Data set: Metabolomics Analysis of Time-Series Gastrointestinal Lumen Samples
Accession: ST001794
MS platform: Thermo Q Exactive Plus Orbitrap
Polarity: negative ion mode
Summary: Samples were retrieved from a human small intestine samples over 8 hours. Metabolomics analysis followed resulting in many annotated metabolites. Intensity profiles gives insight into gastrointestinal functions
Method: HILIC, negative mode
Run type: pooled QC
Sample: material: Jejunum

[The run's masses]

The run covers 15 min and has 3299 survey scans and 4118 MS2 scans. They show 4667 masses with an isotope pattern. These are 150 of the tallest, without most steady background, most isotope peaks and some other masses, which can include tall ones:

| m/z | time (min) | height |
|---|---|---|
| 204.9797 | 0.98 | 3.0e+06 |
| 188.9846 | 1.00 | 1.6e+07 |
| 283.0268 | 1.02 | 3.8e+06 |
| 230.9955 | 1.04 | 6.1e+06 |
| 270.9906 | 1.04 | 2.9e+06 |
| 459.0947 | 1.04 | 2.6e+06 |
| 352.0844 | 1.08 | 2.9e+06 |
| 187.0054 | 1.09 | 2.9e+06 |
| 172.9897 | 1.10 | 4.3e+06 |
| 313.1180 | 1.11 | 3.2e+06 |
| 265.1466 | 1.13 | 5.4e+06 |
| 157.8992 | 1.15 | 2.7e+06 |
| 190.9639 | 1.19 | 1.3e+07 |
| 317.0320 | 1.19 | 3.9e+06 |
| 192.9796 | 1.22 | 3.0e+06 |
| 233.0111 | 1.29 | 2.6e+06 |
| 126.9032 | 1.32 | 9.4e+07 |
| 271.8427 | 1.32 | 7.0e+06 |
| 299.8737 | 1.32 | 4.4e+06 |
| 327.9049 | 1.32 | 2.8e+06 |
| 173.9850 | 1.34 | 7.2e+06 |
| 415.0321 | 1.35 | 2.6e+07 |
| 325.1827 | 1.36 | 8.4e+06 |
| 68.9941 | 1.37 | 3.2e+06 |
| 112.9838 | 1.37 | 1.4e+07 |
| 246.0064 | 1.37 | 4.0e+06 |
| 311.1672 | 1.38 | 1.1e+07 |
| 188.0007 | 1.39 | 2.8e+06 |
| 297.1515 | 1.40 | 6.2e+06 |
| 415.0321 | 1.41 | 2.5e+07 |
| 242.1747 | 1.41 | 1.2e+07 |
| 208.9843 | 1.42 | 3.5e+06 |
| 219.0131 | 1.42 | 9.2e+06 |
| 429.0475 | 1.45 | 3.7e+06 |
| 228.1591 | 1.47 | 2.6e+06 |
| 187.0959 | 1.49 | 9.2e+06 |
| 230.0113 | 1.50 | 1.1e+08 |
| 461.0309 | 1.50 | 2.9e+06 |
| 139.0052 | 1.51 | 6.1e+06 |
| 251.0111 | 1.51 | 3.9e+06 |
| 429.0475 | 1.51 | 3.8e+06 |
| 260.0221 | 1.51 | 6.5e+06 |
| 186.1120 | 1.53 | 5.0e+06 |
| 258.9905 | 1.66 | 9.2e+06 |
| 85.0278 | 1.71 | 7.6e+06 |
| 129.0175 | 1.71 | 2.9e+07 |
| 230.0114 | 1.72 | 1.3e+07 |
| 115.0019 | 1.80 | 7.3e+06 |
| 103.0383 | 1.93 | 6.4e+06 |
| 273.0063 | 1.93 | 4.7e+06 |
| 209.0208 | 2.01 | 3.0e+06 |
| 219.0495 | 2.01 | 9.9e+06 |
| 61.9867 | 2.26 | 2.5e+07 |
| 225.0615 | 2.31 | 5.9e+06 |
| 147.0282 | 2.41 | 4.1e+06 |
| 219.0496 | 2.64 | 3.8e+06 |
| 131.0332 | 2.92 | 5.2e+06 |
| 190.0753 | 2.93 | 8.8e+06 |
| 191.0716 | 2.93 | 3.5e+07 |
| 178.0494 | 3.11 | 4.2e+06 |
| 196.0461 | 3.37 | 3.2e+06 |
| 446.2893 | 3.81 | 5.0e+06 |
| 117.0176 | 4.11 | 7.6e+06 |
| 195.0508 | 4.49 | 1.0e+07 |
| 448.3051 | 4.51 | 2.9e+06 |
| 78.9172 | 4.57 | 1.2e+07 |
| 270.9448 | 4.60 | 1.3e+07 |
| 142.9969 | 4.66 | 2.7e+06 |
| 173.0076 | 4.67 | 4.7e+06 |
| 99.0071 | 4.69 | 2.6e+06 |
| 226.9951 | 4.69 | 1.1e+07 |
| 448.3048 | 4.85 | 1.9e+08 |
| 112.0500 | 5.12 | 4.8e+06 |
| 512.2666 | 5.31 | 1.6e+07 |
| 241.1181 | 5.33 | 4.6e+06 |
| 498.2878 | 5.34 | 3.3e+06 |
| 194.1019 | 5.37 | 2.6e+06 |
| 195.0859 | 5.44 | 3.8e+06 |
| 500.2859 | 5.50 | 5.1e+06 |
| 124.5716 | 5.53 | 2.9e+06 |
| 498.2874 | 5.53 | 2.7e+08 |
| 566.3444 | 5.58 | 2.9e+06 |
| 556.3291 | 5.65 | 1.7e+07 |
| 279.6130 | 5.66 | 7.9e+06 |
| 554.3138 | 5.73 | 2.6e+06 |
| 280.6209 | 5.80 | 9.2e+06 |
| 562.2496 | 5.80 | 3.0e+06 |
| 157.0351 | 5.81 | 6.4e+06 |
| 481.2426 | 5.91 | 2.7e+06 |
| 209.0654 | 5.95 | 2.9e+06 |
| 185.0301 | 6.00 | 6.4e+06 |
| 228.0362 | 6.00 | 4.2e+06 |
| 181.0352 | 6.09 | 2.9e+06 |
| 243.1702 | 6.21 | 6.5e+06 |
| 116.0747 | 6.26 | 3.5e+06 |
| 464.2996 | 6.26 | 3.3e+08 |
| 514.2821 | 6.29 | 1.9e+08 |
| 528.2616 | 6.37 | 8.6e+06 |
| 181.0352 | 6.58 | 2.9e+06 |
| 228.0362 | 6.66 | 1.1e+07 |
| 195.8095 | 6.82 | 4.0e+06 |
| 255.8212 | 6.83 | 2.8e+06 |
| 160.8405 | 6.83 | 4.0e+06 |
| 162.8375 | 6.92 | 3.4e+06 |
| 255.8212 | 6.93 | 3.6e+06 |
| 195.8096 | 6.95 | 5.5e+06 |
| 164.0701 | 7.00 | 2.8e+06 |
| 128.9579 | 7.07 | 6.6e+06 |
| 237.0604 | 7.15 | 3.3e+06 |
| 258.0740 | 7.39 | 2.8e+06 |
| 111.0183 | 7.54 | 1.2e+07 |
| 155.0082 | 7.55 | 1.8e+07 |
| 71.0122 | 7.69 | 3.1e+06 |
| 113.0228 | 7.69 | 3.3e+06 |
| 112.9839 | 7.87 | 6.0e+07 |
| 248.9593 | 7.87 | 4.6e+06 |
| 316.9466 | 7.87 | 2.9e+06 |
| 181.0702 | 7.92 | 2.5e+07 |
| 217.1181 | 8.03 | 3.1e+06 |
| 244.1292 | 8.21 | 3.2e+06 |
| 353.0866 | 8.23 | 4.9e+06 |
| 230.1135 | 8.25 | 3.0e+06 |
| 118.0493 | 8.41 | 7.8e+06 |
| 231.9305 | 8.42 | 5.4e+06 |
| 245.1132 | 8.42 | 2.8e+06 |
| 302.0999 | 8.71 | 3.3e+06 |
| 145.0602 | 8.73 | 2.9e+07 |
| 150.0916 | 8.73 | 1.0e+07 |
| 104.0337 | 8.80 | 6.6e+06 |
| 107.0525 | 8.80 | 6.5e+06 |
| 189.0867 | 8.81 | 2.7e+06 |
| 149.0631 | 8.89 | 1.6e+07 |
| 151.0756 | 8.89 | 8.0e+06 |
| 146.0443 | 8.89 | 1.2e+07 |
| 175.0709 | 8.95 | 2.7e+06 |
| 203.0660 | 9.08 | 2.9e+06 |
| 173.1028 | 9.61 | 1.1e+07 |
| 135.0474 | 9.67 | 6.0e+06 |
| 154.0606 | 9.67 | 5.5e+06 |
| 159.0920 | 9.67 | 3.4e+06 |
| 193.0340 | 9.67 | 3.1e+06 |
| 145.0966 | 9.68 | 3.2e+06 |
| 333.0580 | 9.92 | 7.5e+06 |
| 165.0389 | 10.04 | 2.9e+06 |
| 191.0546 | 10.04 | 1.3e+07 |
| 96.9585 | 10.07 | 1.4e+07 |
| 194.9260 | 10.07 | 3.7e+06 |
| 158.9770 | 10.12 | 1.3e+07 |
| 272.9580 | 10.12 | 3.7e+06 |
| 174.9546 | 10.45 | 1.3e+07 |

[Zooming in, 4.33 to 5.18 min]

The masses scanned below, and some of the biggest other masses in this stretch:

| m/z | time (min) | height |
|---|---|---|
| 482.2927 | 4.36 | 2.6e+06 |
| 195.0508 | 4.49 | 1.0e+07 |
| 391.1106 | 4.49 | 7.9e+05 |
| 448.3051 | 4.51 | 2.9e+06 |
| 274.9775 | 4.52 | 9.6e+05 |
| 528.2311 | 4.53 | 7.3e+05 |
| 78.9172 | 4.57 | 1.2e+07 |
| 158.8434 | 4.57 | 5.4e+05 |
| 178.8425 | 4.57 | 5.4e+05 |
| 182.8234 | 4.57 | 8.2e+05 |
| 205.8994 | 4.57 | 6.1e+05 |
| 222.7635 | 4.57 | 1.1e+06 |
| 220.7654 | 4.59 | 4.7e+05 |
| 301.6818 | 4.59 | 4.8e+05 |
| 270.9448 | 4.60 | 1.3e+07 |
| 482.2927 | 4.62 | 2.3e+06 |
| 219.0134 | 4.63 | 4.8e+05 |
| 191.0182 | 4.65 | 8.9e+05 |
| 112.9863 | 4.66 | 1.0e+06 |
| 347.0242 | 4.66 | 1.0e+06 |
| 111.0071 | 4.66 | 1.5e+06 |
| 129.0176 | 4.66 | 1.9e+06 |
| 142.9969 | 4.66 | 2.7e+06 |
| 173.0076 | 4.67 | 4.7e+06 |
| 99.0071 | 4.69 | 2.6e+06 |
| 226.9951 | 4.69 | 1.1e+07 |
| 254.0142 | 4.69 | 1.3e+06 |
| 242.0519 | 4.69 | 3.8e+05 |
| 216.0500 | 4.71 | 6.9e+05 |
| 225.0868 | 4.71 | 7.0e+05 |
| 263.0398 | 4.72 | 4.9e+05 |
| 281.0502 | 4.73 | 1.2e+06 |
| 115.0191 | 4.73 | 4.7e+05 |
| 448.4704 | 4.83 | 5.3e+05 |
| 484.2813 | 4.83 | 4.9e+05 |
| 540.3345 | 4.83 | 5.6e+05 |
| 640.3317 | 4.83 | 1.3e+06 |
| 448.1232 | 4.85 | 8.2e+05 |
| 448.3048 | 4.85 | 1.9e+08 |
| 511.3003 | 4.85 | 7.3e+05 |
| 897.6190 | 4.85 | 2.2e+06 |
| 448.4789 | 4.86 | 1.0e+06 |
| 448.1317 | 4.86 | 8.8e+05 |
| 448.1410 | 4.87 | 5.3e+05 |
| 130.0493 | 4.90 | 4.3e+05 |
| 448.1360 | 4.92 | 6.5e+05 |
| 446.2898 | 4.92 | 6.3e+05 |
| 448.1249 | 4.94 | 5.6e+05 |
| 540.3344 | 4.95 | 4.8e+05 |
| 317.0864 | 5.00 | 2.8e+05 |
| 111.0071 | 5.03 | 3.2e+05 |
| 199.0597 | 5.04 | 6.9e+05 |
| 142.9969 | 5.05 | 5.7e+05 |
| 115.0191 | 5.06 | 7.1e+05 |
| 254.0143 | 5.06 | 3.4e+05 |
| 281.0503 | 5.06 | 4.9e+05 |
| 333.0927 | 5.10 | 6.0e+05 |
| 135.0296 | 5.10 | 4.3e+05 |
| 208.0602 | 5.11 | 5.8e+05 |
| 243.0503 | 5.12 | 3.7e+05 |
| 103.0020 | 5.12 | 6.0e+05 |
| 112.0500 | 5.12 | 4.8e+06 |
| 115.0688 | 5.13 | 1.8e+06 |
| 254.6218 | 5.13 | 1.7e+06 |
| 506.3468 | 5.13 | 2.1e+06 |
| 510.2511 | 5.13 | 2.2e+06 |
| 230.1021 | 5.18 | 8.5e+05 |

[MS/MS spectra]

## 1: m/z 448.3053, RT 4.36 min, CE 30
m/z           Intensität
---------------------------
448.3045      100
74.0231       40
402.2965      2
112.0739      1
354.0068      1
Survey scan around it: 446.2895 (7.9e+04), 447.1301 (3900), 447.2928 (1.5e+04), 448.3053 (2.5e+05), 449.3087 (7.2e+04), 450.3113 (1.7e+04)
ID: Composition C26H42NO5-; not identified further. Likely class: Steroids and steroid derivatives.
Fragment ions:
74.0231 C2H4NO2-
402.2965 C25H40NO3- loss of CH2O2
448.3045 precursor

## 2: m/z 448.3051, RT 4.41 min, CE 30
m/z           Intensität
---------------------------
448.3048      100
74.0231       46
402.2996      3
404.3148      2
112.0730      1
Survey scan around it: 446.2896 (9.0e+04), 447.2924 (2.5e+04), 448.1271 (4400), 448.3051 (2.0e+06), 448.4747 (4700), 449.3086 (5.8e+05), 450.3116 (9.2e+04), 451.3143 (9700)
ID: Composition C26H42NO5-; not identified further. Likely class: Steroids and steroid derivatives.
Fragment ions:
74.0231 C2H4NO2-
402.2996 C25H40NO3- loss of CH2O2
404.3148 C25H42NO3- loss of CO2
448.3048 precursor

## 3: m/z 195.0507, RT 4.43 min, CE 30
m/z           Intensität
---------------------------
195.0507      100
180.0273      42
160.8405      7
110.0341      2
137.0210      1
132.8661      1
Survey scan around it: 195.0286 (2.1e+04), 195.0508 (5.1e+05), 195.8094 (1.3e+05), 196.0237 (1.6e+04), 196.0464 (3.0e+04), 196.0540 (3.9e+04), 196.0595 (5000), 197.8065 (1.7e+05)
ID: Composition C7H7N4O3-; not identified further. Likely class: Imidazopyrimidines.
Fragment ions:
110.0341 C4H4N3O- loss of C3H3NO2
180.0273 C6H4N4O3-•
195.0507 precursor

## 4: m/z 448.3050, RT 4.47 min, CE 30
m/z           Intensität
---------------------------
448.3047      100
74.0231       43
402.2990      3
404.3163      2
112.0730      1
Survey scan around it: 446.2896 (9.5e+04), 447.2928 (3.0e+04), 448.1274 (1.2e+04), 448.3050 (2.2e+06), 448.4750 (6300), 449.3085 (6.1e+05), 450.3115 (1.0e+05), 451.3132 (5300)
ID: Composition C26H42NO5-; not identified further. Likely class: Steroids and steroid derivatives.
Fragment ions:
74.0231 C2H4NO2-
402.2990 C25H40NO3- loss of CH2O2
448.3047 precursor

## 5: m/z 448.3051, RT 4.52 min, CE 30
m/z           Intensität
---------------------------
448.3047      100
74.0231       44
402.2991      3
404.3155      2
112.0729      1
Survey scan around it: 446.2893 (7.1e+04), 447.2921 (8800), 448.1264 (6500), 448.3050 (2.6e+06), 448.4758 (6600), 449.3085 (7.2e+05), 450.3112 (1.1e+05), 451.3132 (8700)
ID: Composition C26H42NO5-; not identified further. Likely class: Steroids and steroid derivatives.
Fragment ions:
74.0231 C2H4NO2-
402.2991 C25H40NO3- loss of CH2O2
404.3155 C25H42NO3- loss of CO2
448.3047 precursor

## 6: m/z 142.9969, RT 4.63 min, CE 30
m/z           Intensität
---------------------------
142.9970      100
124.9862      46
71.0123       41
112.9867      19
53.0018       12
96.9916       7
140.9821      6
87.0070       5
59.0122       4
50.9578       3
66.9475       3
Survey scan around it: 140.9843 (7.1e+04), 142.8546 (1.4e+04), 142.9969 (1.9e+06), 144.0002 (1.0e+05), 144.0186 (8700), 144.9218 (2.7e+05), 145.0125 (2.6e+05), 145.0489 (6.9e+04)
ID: Composition C5H3O5-; not identified further.
Fragment ions:
53.0018 C3HO- loss of C2H2O4
59.0122 C2H3O2- loss of C3O3
71.0123 C3H3O2- loss of C2O3
87.0070 C3H3O3- loss of C2O2
96.9916 C4HO3- loss of CH2O2
112.9867 C4HO4- loss of CH2O
142.9970 precursor

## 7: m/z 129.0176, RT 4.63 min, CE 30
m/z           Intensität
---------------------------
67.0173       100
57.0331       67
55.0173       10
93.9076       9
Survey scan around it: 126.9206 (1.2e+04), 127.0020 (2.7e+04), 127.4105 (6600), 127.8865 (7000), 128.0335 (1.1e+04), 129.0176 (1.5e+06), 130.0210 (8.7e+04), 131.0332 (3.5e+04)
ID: Composition C5H5O4-; not identified further.
Fragment ions:
55.0173 C3H3O- loss of C2H2O3
57.0331 C3H5O- loss of C2O3
67.0173 C4H3O- loss of CH2O3

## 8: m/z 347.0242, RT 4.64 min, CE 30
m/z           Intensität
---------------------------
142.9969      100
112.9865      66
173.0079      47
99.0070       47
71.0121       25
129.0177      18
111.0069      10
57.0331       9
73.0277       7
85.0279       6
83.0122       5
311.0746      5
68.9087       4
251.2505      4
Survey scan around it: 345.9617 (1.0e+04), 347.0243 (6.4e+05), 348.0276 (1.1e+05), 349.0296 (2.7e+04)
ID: Composition C12H11O12-; not identified further.
Fragment ions:
57.0331 C3H5O-
71.0121 C3H3O2-
73.0277 C3H5O2-
83.0122 C4H3O2-
85.0279 C4H5O2-
99.0070 C4H3O3-
111.0069 C5H3O3-
112.9865 C4HO4-
129.0177 C5H5O4-
142.9969 C5H3O5-
173.0079 C6H5O6-

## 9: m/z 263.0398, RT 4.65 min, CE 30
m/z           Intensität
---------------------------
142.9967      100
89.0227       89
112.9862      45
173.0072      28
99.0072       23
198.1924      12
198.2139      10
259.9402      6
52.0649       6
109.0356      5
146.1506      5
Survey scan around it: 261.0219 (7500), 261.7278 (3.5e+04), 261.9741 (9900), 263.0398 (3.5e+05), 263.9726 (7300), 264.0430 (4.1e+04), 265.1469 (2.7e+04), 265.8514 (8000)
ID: Composition C9H11O9-; not identified further.
Ranked candidates for C9H12O9 [M-H]-:
CC(O)C(=O)OC(O)(CO)C1OC(=O)C(O)=C1O (0.07)
CC(O)C(=O)OC1(CO)OC(=O)C(CO)OC1=O (0.07)
none of these (0.86)
Fragment ions:
89.0227 C3H5O3-
99.0072 C4H3O3-
112.9862 C4HO4-
142.9967 C5H3O5-
173.0072 C6H5O6- loss of C3H6O3

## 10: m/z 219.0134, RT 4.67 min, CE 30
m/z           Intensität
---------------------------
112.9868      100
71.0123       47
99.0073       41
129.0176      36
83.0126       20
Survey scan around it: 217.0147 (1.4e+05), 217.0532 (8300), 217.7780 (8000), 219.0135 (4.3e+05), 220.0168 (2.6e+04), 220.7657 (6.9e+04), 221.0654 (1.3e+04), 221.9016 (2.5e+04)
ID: Composition C7H7O8-; not identified further.
Fragment ions:
71.0123 C3H3O2-
83.0126 C4H3O2-
99.0073 C4H3O3-
112.9868 C4HO4-
129.0176 C5H5O4- loss of C2H2O4

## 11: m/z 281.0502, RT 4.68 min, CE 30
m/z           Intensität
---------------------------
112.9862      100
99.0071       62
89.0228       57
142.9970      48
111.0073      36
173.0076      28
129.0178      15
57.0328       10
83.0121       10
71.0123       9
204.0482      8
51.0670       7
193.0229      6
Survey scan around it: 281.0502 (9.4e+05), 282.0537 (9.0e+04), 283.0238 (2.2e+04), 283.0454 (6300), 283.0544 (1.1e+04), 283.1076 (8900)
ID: Best ion formula, uncertain: C9H13O10-.
Ranked candidates for C9H14O10 [M-H]-:
2,3,5-trihydroxy-4-(2-hydroxypropanoyloxy)hexanedioic acid, CC(O)C(=O)OC(C(O)C(=O)O)C(O)C(O)C(=O)O (0.06)
O=C(O)CC(O)(CC(=O)OC(O)C(O)CO)C(=O)O (0.04)
O=C(O)C(C(=O)O)C1(O)OC(CO)C(O)C(O)C1O (in silico) (0.03)
none of these (0.87)
Fragment ions:
57.0328 C3H5O-
71.0123 C3H3O2-
83.0121 C4H3O2-
89.0228 C3H5O3-
99.0071 C4H3O3-
111.0073 C5H3O3-
112.9862 C4HO4-
129.0178 C5H5O4-
142.9970 C5H3O5-
173.0076 C6H5O6-

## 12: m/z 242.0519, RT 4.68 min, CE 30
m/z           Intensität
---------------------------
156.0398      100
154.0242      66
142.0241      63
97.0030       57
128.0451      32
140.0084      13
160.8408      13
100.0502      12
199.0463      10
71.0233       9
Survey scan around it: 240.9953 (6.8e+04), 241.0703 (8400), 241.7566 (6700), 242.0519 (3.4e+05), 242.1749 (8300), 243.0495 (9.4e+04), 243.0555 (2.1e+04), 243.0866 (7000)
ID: Best ion formula, uncertain: C7H8N5O5-.
Fragment ions:
97.0030 C3HN2O2-
100.0502 C3H6N3O-
128.0451 C4H6N3O2-
140.0084 C4H2N3O3-
142.0241 C4H4N3O3-
154.0242 C5H4N3O3- loss of C2H4N2O2
156.0398 C5H6N3O3- loss of C2H2N2O2
199.0463 C6H7N4O4- loss of HNCO

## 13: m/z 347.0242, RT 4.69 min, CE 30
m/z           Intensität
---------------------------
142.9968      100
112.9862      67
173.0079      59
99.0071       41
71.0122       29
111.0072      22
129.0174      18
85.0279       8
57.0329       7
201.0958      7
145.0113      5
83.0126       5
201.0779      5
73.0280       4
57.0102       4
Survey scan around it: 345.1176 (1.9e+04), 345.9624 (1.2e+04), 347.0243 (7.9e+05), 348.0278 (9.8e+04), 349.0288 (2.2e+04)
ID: Elutes with scan 10, and the two masses fit one molecule, C6H6O6, as [M+HCOO]- there and [2M-H]- here. That would make the ion C12H11O12-.
Fragment ions:
57.0329 C3H5O-
71.0122 C3H3O2-
73.0280 C3H5O2-
83.0126 C4H3O2-
85.0279 C4H5O2-
99.0071 C4H3O3-
111.0072 C5H3O3-
112.9862 C4HO4-
129.0174 C5H5O4-
142.9968 C5H3O5-
173.0079 C6H5O6-

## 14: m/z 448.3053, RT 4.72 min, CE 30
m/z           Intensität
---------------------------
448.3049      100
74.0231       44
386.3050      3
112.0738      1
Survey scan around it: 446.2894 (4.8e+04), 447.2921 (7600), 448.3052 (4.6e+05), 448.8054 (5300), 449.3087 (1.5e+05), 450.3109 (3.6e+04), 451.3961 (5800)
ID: Composition C26H42NO5-; not identified further. Likely class: Steroids and steroid derivatives.
Fragment ions:
74.0231 C2H4NO2-
386.3050 C25H40NO2- loss of CH2O3
448.3049 precursor

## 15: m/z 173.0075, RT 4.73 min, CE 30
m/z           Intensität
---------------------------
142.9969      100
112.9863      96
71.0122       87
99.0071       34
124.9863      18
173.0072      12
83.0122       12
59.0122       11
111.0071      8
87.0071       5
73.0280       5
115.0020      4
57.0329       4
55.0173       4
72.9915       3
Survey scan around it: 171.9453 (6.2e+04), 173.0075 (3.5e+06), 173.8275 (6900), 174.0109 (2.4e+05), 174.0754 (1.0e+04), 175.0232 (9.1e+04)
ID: Appears at about the same time as scan 10, and together they fit one molecule, C6H6O6, as [M+HCOO]- there and [M-H]- here. [M-H]- of Dehydroascorbic acid (C6H6O6); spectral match. O=C1OC(C(O)CO)C(=O)C1=O.
Fragment ions:
55.0173 C3H3O-
57.0329 C3H5O-
59.0122 C2H3O2- acetate or sugar cross-ring ion
71.0122 C3H3O2-
72.9915 C2HO3-
73.0280 C3H5O2- loss of C3O4
83.0122 C4H3O2- loss of C2H2O4
87.0071 C3H3O3- loss of C3H2O3
99.0071 C4H3O3- loss of C2H2O3
111.0071 C5H3O3- loss of CH2O3
112.9863 C4HO4- loss of C2H4O2
115.0020 C4H3O4- loss of C2H2O2
142.9969 C5H3O5- loss of CH2O
173.0072 precursor

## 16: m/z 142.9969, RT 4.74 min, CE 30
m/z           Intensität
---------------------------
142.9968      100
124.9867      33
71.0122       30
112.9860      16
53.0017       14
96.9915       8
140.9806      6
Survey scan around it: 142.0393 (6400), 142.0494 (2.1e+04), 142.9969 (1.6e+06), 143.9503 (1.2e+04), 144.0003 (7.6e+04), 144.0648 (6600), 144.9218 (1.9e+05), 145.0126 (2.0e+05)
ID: Elutes with scan 15, which has this ion among its fragments, so it may be a piece formed before the scan. Going by this scan only: Composition C5H3O5-; not identified further.
Fragment ions:
53.0017 C3HO- loss of C2H2O4
71.0122 C3H3O2- loss of C2O3
96.9915 C4HO3- loss of CH2O2
112.9860 C4HO4- loss of CH2O
142.9968 precursor

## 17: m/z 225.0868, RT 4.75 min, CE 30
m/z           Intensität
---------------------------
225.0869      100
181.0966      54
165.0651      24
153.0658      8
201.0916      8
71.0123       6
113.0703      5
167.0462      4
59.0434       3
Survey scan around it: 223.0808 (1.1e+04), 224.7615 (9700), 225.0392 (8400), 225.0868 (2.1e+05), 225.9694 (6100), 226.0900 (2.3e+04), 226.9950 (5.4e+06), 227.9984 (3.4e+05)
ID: Composition C10H13N2O4-; not identified further. Likely class: Carboxylic acids and derivatives.
Fragment ions:
71.0123 C3H3O2-
113.0703 C5H9N2O-
153.0658 C7H9N2O2- loss of C3H4O2
165.0651 C8H9N2O2- loss of C2H4O2
181.0966 C9H13N2O2- loss of CO2
225.0869 precursor

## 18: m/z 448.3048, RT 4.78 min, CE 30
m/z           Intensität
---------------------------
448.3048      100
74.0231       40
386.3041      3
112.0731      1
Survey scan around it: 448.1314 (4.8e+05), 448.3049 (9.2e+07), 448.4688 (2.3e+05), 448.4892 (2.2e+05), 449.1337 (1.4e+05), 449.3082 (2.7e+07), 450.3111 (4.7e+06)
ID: Glycoursodeoxycholic acid, CC(CCC(=O)NCC(=O)O)C1CCC2C3C(O)CC4CC(O)CCC4(C)C3CCC12C or a close isomer (C26H43NO5, [M-H]-). Likely class: Steroids and steroid derivatives.
Fragment ions:
74.0231 C2H4NO2-
386.3041 C25H40NO2- loss of CH2O3
448.3048 precursor

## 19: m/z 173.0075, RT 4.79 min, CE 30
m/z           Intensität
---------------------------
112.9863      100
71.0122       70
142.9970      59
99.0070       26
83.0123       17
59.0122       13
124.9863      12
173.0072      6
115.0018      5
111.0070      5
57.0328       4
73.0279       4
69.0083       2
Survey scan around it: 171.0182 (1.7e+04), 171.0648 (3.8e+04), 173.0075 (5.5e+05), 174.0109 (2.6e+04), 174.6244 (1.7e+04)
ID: Elutes with scan 10, and together they fit one molecule, C6H6O6, as [M+HCOO]- there and [M-H]- here. C6H6O6, seen as [M-H]-. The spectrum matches Dehydroascorbic acid, O=C1OC(C(O)CO)C(=O)C1=O (MSI level 2). (Lactones).
Fragment ions:
57.0328 C3H5O-
59.0122 C2H3O2- acetate or sugar cross-ring ion
71.0122 C3H3O2-
73.0279 C3H5O2- loss of C3O4
83.0123 C4H3O2- loss of C2H2O4
99.0070 C4H3O3- loss of C2H2O3
111.0070 C5H3O3- loss of CH2O3
112.9863 C4HO4- loss of C2H4O2
115.0018 C4H3O4- loss of C2H2O2
142.9970 C5H3O5- loss of CH2O
173.0072 precursor

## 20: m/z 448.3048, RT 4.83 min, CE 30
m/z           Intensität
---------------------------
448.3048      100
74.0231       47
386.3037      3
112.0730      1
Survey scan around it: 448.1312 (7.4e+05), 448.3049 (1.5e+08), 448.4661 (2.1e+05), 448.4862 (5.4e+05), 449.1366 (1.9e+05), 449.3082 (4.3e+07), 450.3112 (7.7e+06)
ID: Composition C26H42NO5-; not identified further. Likely class: Steroids and steroid derivatives. Possibly formed in the source.
Fragment ions:
74.0231 C2H4NO2-
386.3037 C25H40NO2- loss of CH2O3
448.3048 precursor

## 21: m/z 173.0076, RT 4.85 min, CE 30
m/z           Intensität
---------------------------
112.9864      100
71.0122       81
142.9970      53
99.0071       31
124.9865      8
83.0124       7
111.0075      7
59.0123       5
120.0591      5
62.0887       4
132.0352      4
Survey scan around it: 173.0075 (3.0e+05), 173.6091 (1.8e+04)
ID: Appears at about the same time as scan 10, and the two masses fit one molecule, C6H6O6, as [M+HCOO]- there and [M-H]- here. [M-H]-, C6H6O6, O=C1OC(C(O)CO)C(=O)C1=O, Dehydroascorbic acid [level 2].
Fragment ions:
59.0123 C2H3O2- acetate or sugar cross-ring ion
71.0122 C3H3O2-
83.0124 C4H3O2- loss of C2H2O4
99.0071 C4H3O3- loss of C2H2O3
111.0075 C5H3O3- loss of CH2O3
112.9864 C4HO4- loss of C2H4O2
142.9970 C5H3O5- loss of CH2O

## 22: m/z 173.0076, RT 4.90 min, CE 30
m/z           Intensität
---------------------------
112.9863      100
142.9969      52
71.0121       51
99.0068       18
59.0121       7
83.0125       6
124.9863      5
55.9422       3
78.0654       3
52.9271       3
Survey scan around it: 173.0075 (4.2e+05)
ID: This mass peaks at the same time as that of scan 10, and together they fit one molecule, C6H6O6, as [M+HCOO]- there and [M-H]- here. Dehydroascorbic acid, C6H6O6, [M-H]-, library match (level 2). SMILES O=C1OC(C(O)CO)C(=O)C1=O.
Fragment ions:
59.0121 C2H3O2- acetate or sugar cross-ring ion
71.0121 C3H3O2-
83.0125 C4H3O2- loss of C2H2O4
99.0068 C4H3O3- loss of C2H2O3
112.9863 C4HO4- loss of C2H4O2
142.9969 C5H3O5- loss of CH2O

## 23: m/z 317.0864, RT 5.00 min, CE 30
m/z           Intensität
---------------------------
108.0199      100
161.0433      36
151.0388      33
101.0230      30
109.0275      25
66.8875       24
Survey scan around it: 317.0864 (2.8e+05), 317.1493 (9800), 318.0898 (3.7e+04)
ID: Composition C13H17O9-; not identified further.
Fragment ions:
101.0230 C4H5O3-
108.0199 C6H4O2-•
109.0275 C6H5O2-
151.0388 C8H7O3-
161.0433 C6H9O5-

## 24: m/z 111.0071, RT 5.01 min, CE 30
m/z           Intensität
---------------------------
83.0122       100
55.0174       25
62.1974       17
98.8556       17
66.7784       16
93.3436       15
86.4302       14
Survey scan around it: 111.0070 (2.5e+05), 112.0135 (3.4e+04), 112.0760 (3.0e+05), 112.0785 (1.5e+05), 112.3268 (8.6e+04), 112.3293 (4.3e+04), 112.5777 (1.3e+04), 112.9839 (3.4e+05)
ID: C5H3O3-; most likely C5H4O3 as [M-H]-. No structure assigned.
Ranked candidates for C5H4O3 [M-H]-:
3-hydroxy-2H-pyran-2-one, O=c1occcc1O (0.08)
3-Hydroxy-4H-pyran-4-one, O=c1ccocc1O (0.03)
none of these (0.89)
Fragment ions:
55.0174 C3H3O- loss of C2O2
83.0122 C4H3O2- loss of CO

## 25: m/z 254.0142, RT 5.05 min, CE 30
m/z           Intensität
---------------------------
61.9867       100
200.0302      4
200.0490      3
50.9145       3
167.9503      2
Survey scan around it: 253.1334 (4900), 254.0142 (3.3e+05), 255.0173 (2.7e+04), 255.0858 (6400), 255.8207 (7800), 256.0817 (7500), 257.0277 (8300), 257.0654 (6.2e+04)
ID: Reads as inorganic or metal-containing ion.

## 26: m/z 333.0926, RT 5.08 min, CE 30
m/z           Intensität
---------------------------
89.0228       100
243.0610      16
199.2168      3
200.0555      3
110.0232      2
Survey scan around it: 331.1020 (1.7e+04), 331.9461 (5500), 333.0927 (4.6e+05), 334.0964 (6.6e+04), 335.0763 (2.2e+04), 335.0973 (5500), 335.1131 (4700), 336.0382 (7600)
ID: C12H17N2O9-; most likely C12H18N2O9 as [M-H]-. No structure assigned. This scan alone may not settle the call.
Fragment ions:
89.0228 C3H5O3-
243.0610 C9H11N2O6- loss of C3H6O3

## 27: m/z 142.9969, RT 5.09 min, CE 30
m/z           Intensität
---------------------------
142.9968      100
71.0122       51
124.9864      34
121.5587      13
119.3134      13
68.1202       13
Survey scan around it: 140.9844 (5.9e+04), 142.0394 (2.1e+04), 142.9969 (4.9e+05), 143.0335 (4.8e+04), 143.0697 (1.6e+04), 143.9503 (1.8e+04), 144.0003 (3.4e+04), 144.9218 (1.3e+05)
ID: Best ion formula, uncertain: C5H3O5-. This scan alone may not settle the call.
Fragment ions:
71.0122 C3H3O2- loss of C2O3
142.9968 precursor

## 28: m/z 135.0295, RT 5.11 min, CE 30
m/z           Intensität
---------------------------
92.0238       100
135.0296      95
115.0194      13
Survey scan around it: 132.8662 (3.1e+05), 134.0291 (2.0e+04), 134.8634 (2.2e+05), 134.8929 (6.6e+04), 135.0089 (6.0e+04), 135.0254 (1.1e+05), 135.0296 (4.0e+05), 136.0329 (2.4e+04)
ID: Best ion formula, uncertain: C5H3N4O-. This scan alone may not settle the call. The spectrum may be mixed.
Fragment ions:
92.0238 C4H2N3- loss of HNCO
135.0296 precursor

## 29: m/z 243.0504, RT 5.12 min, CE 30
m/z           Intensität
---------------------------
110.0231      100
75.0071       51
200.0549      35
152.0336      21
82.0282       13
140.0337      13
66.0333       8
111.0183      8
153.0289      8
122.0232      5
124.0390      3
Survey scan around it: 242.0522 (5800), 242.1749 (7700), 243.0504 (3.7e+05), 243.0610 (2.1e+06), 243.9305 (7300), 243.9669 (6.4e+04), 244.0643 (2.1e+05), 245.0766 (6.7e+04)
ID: Fragments with one fitting formula: 111.0183 C4H3N2O2-, 110.0231 C5H4NO2-, 75.0071 C2H3O3-. The spectrum may be mixed.

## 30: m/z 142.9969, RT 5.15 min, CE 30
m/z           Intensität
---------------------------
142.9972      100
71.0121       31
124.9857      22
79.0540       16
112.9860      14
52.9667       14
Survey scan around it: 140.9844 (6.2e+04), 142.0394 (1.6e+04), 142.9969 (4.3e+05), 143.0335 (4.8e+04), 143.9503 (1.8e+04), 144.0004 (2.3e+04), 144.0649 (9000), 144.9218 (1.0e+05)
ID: Best ion formula, uncertain: C5H3O5-. This scan alone may not settle the call.
Fragment ions:
71.0121 C3H3O2- loss of C2O3
112.9860 C4HO4- loss of CH2O
142.9972 precursor

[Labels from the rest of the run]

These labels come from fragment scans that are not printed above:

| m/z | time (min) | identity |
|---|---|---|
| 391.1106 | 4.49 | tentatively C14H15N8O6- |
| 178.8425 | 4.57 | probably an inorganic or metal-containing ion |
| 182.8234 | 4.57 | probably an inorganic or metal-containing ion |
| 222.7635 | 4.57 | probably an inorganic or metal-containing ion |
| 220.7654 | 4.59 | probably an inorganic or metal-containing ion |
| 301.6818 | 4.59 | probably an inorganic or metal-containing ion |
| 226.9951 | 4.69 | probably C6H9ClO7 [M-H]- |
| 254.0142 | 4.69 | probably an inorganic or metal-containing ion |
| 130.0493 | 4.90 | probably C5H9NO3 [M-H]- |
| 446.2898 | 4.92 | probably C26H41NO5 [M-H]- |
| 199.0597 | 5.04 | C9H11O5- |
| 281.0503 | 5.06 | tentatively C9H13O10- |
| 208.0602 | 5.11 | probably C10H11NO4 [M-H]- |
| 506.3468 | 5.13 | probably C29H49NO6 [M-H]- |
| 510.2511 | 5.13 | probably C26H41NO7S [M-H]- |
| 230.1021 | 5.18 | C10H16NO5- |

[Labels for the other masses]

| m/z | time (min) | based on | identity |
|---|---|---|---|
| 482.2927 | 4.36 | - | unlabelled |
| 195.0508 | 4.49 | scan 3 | C7H7N4O3- |
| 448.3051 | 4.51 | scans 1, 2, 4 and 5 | C26H42NO5- |
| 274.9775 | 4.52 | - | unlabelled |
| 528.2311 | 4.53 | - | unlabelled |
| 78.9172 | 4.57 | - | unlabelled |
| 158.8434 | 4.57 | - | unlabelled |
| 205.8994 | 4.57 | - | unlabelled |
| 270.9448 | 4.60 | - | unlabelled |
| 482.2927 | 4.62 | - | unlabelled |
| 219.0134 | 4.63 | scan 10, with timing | probably [M+HCOO]- of the molecule that gives 173.0076 (putatively Dehydroascorbic acid) |
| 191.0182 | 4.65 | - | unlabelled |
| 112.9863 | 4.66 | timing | probably an in-source fragment of the molecule that gives 173.0076 (putatively Dehydroascorbic acid) |
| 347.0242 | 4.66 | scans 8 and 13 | C12H11O12- |
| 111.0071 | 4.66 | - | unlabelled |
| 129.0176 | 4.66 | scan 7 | C5H5O4- |
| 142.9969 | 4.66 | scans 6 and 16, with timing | C5H3O5-, probably an in-source fragment of the molecule that gives 173.0076 (putatively Dehydroascorbic acid) |
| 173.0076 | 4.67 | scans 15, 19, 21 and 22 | putatively Dehydroascorbic acid, C6H6O6 [M-H]- |
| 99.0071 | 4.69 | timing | probably an in-source fragment of the molecule that gives 173.0076 (putatively Dehydroascorbic acid) |
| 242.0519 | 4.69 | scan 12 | tentatively C7H8N5O5- |
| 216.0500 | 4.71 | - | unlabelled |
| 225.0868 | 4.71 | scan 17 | C10H13N2O4- |
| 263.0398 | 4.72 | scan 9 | C9H11O9- |
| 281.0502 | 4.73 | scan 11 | tentatively C9H13O10- |
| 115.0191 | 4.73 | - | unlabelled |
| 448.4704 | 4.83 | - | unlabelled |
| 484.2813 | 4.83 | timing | probably [M+Cl]- of the molecule that gives 448.3048 (Glycoursodeoxycholic acid or an isomer) |
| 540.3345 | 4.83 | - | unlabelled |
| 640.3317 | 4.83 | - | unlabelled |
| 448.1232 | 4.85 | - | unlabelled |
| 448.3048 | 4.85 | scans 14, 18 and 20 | Glycoursodeoxycholic acid or an isomer, C26H43NO5 [M-H]- |
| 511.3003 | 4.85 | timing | probably [M+NO3]- of the molecule that gives 448.3048 (Glycoursodeoxycholic acid or an isomer) |
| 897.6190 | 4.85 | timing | probably [2M-H]- of the molecule that gives 448.3048 (Glycoursodeoxycholic acid or an isomer) |
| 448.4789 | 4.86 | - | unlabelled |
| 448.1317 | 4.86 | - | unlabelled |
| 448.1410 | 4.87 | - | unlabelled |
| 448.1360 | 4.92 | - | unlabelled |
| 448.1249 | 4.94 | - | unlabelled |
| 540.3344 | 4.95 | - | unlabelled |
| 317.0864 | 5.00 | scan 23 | C13H17O9- |
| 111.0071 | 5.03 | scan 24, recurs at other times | probably C5H4O3 [M-H]- (perhaps background, or a peak's tail) |
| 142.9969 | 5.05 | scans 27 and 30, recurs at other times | tentatively C5H3O5- (perhaps background, or a peak's tail) |
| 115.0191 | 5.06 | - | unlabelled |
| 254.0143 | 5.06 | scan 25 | probably an inorganic or metal-containing ion |
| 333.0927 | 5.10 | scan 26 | probably C12H18N2O9 [M-H]- |
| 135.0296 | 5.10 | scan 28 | tentatively C5H3N4O- (the spectrum may be mixed) |
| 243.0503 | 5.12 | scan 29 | unlabelled |
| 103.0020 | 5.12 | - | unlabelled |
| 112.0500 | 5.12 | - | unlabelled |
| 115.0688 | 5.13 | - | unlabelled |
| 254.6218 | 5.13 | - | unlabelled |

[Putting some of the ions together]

- At 4.67 min, 5 masses probably come from one molecule, putatively Dehydroascorbic acid (C6H6O6): 173.0076 [M-H]-, 219.0134 [M+HCOO]-, 99.0071 fragment, 112.9863 fragment and 142.9969 fragment.
- At 4.85 min, 4 masses probably come from one molecule, Glycoursodeoxycholic acid or an isomer (C26H43NO5): 448.3048 [M-H]-, 484.2813 [M+Cl]-, 511.3003 [M+NO3]- and 897.6190 [2M-H]-.